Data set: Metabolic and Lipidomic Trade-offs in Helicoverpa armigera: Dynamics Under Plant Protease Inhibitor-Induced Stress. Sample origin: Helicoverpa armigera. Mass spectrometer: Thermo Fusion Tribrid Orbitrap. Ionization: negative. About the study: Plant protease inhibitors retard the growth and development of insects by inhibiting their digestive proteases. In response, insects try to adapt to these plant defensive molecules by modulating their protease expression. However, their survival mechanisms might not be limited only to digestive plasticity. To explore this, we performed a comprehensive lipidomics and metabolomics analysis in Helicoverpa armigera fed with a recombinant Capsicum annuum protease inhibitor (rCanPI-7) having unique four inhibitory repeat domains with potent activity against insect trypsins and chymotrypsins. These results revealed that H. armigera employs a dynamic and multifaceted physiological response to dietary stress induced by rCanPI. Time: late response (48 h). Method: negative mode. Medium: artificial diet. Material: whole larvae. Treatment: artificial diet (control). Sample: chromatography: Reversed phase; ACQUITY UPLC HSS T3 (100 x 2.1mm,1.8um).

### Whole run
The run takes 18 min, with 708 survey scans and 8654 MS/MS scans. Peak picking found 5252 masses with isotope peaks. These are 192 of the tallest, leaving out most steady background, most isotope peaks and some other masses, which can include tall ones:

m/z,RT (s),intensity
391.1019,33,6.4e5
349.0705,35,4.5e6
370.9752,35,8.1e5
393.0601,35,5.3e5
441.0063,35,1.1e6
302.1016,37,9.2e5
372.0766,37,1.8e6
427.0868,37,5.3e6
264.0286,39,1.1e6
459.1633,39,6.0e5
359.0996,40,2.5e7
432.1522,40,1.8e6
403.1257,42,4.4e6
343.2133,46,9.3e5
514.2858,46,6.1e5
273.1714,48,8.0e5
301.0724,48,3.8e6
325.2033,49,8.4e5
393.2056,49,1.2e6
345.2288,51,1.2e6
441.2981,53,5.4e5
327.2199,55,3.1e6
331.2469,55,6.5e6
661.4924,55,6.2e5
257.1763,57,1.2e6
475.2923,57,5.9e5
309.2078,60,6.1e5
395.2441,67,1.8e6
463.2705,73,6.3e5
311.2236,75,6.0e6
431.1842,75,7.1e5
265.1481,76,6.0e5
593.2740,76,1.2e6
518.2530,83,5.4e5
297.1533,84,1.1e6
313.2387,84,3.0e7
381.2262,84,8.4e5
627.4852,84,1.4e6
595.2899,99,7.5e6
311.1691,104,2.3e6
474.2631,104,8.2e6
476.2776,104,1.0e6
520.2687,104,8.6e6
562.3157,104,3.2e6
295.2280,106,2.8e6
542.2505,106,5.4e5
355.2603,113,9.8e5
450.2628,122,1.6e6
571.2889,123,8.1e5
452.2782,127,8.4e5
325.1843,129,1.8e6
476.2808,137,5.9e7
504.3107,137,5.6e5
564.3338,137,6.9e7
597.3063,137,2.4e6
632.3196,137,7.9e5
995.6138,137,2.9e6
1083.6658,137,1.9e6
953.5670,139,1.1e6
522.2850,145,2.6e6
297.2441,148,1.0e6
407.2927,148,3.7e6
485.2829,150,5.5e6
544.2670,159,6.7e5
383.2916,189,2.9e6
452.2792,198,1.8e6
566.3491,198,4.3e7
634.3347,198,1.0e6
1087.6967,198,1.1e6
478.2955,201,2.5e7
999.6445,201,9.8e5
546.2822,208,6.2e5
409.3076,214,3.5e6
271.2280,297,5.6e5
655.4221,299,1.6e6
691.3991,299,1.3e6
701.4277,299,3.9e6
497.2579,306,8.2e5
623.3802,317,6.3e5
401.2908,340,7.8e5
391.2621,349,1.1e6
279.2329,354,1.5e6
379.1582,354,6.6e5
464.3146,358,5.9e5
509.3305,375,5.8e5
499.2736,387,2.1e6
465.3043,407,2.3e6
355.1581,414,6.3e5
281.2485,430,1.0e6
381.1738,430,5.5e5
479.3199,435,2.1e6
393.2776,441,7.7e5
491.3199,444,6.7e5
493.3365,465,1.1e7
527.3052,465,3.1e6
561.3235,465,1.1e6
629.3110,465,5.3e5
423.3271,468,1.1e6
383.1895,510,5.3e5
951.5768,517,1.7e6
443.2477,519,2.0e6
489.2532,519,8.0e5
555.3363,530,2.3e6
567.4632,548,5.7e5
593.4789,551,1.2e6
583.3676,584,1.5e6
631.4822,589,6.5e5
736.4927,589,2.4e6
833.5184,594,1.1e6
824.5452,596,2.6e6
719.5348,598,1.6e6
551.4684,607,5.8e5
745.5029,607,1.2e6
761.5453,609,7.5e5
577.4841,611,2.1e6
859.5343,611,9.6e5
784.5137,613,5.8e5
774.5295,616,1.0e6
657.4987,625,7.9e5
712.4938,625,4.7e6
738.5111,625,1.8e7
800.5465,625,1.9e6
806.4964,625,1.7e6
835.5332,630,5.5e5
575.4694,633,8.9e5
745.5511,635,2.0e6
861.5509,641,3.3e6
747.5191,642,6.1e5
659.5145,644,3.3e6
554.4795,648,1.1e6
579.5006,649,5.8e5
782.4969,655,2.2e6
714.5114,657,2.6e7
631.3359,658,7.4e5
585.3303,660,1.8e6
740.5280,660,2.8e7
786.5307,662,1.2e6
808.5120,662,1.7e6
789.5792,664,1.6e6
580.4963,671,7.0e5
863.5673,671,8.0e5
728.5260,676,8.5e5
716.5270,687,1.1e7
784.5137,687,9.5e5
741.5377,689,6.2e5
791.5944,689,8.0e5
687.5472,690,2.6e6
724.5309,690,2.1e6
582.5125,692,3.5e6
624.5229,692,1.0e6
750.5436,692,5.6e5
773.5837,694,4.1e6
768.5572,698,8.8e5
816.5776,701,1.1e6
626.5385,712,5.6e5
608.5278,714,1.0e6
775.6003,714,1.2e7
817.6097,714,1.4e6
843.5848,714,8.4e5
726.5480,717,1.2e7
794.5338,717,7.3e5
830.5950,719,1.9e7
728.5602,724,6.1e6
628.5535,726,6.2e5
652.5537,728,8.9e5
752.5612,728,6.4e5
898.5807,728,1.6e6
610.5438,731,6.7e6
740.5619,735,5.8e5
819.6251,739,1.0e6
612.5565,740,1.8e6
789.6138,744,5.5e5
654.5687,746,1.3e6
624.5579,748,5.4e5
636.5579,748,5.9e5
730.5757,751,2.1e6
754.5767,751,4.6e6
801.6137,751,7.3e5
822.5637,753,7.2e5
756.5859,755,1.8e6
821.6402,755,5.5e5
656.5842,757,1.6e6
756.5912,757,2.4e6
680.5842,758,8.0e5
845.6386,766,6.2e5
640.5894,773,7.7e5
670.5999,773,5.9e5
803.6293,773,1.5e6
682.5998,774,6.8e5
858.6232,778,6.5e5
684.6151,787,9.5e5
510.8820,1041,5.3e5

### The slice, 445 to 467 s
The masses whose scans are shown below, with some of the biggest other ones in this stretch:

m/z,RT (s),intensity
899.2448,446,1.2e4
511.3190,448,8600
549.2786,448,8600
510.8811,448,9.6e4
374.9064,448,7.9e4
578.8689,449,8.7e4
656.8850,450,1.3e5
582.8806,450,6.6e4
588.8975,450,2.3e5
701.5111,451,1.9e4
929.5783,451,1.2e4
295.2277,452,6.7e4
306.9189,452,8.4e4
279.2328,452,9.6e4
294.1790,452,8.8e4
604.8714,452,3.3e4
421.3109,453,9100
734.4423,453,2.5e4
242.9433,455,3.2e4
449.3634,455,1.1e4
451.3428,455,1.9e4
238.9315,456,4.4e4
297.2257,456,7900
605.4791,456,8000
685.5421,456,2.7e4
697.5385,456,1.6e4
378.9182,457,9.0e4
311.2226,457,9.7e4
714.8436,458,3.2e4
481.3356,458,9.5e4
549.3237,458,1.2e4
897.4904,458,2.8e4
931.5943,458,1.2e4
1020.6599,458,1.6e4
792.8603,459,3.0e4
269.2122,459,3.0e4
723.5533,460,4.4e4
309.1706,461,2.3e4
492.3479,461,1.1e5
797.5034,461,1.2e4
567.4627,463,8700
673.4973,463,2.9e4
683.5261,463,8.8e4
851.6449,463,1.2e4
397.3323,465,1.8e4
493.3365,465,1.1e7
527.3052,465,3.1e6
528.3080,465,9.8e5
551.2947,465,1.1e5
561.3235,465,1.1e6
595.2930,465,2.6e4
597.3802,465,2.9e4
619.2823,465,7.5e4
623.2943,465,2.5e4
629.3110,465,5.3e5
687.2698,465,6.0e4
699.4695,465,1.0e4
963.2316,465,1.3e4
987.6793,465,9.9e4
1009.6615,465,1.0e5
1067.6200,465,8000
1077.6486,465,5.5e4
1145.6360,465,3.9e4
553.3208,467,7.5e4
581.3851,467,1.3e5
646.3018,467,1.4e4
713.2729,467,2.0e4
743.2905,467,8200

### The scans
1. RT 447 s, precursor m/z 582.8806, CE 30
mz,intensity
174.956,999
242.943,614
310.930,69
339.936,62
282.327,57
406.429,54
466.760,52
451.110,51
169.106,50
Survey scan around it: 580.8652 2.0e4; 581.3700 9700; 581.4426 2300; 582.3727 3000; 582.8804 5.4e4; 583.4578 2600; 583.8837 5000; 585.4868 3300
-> Reads as inorganic or metal-containing ion. Confidence 0.80.

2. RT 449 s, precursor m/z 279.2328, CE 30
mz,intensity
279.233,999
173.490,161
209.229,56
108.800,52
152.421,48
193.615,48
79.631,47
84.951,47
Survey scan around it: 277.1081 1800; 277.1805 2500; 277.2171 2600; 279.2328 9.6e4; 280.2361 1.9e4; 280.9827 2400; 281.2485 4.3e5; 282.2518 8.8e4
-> Tentative composition C18H31O2-. A better scan would help confirm this.

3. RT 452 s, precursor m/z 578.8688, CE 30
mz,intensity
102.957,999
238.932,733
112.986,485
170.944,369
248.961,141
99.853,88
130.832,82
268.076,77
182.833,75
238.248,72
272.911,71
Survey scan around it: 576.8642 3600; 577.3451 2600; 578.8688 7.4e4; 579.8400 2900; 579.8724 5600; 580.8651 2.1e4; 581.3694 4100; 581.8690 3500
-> Reads as inorganic or metal-containing ion. Confidence 0.80.

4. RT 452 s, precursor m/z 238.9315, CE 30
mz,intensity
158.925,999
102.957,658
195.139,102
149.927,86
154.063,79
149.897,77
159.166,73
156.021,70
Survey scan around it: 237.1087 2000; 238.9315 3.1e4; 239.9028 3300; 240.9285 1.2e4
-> Reads as inorganic or metal-containing ion. A better scan would help confirm this. Confidence 0.78.

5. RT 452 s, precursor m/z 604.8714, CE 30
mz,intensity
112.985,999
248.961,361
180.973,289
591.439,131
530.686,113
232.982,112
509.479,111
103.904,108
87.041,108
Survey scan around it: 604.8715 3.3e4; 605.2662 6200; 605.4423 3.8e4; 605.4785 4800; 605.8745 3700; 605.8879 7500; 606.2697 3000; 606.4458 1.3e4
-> Reads as inorganic or metal-containing ion. Confidence 0.80. The spectrum may be mixed.

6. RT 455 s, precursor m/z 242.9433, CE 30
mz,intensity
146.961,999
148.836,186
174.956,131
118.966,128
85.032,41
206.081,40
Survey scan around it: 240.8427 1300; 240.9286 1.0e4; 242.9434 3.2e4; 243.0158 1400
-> Reads as inorganic or metal-containing ion. Confidence 0.80.

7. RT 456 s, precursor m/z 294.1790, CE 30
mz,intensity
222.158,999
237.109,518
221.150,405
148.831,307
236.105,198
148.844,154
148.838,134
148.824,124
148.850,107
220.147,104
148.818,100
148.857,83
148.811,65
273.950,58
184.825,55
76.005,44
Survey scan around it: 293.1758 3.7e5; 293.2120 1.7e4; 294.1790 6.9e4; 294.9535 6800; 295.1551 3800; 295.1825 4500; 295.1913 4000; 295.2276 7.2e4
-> Ion formula C17H25O4-; adduct and structure open. What was isolated is the M+1 isotope of that ion.

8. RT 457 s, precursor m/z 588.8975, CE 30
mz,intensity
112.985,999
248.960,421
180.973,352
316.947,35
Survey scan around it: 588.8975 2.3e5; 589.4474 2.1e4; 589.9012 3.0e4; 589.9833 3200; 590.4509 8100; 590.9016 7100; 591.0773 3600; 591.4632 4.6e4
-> Reads as inorganic or metal-containing ion. Confidence 0.80.

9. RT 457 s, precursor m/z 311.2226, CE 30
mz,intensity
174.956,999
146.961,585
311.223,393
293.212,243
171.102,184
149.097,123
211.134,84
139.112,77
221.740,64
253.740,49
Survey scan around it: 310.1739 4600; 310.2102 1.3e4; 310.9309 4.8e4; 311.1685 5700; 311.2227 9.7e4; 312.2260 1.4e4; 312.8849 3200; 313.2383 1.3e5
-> Tentative composition C18H31O4-. Much of the strong signal is not assigned to this ion.

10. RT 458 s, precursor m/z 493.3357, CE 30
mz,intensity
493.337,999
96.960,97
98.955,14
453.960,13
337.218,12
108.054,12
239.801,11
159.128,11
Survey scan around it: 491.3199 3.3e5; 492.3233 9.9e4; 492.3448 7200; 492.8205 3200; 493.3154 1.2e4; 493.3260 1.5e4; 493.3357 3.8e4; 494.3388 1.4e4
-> Tentatively beta-Sitosteryl sulfate, CCC(CCC(C)C1CCC2C3CC=C4CC(OS(=O)(=O)O)CCC4(C)C3CCC12C)C(C)C or a related isomer (C29H50O4S, [M-H]-). Confidence 0.63. Class: Steroids and steroid derivatives.
Structure candidates for C29H50O4S [M-H]-, most likely first:
  0.29 beta-Sitosteryl sulfate, CCC(CCC(C)C1CCC2C3CC=C4CC(OS(=O)(=O)O)CCC4(C)C3CCC12C)C(C)C
  0.10 CCC(CCC(C)C1CCC2C3=CCC4CC(OS(=O)(=O)O)CCC4(C)C3CCC21C)C(C)C
  0.06 CC(C)CCCC(C)C1CCC2(C)C3CC=C4CC(OS(=O)(=O)O)CCC4(C)C3(C)CCC12C
  0.05 CCC(CCC(C)C1CCC2C3C=CC4CC(OS(=O)(=O)O)CCC4(C)C3CCC12C)C(C)C
  0.50 other
Peaks:
  m/z 96.960 HO4S-
  m/z 493.337 C29H49O4S- precursor

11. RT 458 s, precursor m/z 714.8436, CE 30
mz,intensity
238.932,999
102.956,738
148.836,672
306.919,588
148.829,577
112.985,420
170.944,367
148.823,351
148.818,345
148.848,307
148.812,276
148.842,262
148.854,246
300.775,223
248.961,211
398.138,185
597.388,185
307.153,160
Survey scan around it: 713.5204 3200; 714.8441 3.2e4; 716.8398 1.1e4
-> Probably not a sample metabolite as such: salt cluster ion, C10H10O20ClNa10-. Confidence 0.76.

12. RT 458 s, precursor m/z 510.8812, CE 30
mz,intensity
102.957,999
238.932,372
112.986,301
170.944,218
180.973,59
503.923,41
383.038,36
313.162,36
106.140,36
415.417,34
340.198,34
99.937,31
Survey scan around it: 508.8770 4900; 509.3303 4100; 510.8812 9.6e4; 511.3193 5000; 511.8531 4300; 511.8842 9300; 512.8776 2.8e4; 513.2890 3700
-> Reads as inorganic or metal-containing ion. Confidence 0.80.

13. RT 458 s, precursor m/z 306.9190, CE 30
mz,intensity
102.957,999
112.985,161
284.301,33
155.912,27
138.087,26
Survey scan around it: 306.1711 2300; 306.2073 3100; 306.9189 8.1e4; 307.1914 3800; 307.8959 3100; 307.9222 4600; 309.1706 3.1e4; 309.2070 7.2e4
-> Reads as inorganic or metal-containing ion. Confidence 0.65.

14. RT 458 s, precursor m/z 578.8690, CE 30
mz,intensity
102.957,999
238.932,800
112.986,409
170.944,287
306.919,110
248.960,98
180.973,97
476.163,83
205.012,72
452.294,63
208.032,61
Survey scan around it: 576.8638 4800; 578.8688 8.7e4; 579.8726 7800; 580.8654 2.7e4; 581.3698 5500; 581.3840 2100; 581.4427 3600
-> Reads as inorganic or metal-containing ion. Confidence 0.80.

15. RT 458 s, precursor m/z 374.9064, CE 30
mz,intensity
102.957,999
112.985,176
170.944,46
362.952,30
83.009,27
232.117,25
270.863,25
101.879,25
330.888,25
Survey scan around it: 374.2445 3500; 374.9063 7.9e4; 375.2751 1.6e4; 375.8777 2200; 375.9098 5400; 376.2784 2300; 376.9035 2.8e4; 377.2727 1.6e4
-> Probably not a sample metabolite as such: salt cluster ion, C5H5O10ClNa5-. Confidence 0.97.

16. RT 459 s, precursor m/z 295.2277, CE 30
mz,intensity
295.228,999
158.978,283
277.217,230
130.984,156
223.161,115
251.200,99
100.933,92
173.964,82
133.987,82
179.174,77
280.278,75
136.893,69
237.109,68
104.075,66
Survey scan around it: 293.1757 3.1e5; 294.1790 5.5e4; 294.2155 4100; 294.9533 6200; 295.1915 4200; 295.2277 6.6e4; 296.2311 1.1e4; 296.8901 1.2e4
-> Tentative composition C18H31O3-.

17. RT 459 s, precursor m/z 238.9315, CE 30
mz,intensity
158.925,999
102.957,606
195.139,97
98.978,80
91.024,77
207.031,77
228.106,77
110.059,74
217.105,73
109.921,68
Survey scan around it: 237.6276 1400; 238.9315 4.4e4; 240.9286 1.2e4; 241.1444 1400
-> Reads as inorganic or metal-containing ion. A better scan would help confirm this. Confidence 0.78.

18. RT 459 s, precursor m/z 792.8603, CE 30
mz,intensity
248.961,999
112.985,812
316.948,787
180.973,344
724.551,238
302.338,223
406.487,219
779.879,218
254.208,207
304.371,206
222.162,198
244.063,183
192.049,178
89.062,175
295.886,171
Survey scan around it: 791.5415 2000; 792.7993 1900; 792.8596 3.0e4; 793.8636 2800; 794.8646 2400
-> Probably not a sample metabolite as such: salt cluster ion, C12H8O20F6Na9-. Confidence 0.64.

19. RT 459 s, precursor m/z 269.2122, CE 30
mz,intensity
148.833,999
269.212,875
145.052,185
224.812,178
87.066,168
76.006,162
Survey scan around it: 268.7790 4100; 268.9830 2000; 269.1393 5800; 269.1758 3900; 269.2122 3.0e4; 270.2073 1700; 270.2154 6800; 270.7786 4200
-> Reads as inorganic or metal-containing ion. Confidence 0.80.

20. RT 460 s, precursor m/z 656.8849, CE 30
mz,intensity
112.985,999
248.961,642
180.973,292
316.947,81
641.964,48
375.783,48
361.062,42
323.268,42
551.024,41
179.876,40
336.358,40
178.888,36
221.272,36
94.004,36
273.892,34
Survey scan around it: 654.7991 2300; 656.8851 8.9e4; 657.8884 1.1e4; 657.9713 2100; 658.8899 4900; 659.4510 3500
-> Reads as inorganic or metal-containing ion. Confidence 0.80.

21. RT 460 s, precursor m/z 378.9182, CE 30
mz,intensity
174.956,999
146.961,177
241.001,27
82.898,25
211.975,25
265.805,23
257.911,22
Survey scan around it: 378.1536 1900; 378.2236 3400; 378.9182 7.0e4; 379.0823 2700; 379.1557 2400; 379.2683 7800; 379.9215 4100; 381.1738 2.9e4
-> Reads as inorganic or metal-containing ion. Confidence 0.65.

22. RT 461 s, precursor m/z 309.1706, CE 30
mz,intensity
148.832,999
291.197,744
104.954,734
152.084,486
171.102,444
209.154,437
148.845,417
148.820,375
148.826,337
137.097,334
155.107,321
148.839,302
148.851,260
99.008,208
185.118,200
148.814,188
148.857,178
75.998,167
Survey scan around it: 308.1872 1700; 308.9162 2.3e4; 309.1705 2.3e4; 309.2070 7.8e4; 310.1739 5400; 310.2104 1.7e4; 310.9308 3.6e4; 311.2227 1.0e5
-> Tentative composition C17H25O5-. The call may need more than this one scan. Much of the strong signal is not assigned to this ion. The spectrum may be mixed.

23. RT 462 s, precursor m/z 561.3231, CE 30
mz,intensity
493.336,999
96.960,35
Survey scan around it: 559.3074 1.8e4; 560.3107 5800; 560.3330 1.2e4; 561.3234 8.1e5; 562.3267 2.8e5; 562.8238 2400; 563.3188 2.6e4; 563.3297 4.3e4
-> Appears at about the same time as scan 10, and together they fit one molecule, C29H50O4S, as [M-H]- there and [M-H+HCOONa]- here. Tentatively beta-Sitosteryl sulfate, CCC(CCC(C)C1CCC2C3CC=C4CC(OS(=O)(=O)O)CCC4(C)C3CCC12C)C(C)C or a related isomer (C29H50O4S, [M-H+HCOONa]-). Another ion of the same compound would help confirm this. Confidence 0.62.

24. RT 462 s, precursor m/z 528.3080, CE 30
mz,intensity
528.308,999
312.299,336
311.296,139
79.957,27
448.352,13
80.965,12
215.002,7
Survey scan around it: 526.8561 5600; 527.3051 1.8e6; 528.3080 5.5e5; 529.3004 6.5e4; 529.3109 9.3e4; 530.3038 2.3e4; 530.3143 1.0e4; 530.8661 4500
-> Tentative composition C28H47O7S-. What was isolated is the M+1 isotope of that ion.

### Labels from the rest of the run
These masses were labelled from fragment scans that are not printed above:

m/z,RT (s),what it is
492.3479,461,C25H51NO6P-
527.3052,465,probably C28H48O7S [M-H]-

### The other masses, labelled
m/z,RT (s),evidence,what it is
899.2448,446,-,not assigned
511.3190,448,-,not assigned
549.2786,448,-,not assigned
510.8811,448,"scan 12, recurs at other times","probably an inorganic or metal-containing ion (perhaps background, or a peak's tail)"
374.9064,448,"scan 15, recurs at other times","probably a salt cluster ion (perhaps background, or a peak's tail)"
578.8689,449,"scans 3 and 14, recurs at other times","probably an inorganic or metal-containing ion (perhaps background, or a peak's tail)"
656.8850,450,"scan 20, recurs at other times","probably an inorganic or metal-containing ion (perhaps background, or a peak's tail)"
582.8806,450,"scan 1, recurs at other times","probably an inorganic or metal-containing ion (perhaps background, or a peak's tail)"
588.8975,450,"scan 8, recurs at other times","probably an inorganic or metal-containing ion (perhaps background, or a peak's tail)"
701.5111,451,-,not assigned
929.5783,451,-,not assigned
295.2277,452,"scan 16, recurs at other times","tentatively C18H31O3- (perhaps background, or a peak's tail)"
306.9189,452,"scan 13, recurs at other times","probably an inorganic or metal-containing ion (perhaps background, or a peak's tail)"
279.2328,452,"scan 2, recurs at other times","tentatively C18H31O2- (perhaps background, or a peak's tail)"
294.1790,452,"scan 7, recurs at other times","perhaps an isotope peak of C17H25O4- (perhaps background, or a peak's tail)"
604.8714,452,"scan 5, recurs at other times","probably an inorganic or metal-containing ion (perhaps background, or a peak's tail)"
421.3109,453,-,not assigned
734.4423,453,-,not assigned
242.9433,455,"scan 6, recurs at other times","probably an inorganic or metal-containing ion (perhaps background, or a peak's tail)"
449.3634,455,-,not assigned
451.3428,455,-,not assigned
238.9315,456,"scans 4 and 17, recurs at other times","probably an inorganic or metal-containing ion (perhaps background, or a peak's tail)"
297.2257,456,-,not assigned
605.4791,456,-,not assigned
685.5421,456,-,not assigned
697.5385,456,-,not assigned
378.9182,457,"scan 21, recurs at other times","probably an inorganic or metal-containing ion (perhaps background, or a peak's tail)"
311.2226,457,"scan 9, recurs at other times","tentatively C18H31O4- (the spectrum may be mixed) (perhaps background, or a peak's tail)"
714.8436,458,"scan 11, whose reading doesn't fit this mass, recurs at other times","not assigned (perhaps background, or a peak's tail)"
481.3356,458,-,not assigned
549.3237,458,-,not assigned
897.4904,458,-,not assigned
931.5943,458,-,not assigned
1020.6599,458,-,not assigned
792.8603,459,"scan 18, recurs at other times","probably a salt cluster ion (perhaps background, or a peak's tail)"
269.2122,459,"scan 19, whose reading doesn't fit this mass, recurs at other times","not assigned (perhaps background, or a peak's tail)"
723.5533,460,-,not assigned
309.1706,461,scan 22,tentatively C17H25O5- (the spectrum may be mixed)
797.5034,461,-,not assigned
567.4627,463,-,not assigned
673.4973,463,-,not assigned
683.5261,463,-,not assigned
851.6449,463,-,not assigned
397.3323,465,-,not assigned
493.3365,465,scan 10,"tentatively beta-Sitosteryl sulfate or an isomer, C29H50O4S [M-H]-"
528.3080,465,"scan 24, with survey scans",probably an isotope peak of 527.3052
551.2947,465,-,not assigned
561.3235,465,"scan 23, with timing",probably [M-H+HCOONa]- of the molecule that gives 493.3365 (tentatively beta-Sitosteryl sulfate or an isomer)
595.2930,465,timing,probably [M-H+HCOONa]- of the molecule that gives 527.3052 (C28H48O7S)
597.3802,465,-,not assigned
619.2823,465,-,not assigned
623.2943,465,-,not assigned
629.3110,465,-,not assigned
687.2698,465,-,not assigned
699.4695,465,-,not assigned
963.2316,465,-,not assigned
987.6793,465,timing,probably [2M-H]- of the molecule that gives 493.3365 (tentatively beta-Sitosteryl sulfate or an isomer)
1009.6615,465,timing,probably [2M+Na-2H]- of the molecule that gives 493.3365 (tentatively beta-Sitosteryl sulfate or an isomer)
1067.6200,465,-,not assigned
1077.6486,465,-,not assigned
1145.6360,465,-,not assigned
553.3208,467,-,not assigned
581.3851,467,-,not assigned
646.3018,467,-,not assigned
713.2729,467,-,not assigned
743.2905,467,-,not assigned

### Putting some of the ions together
- At 465 s, 4 masses probably come from one molecule, tentatively beta-Sitosteryl sulfate or an isomer (C29H50O4S): 493.3365 [M-H]-, 561.3235 [M-H+HCOONa]-, 987.6793 [2M-H]- and 1009.6615 [2M+Na-2H]-.
- At 465 s, 2 masses probably come from one molecule, C28H48O7S: 527.3052 [M-H]- and 595.2930 [M-H+HCOONa]-.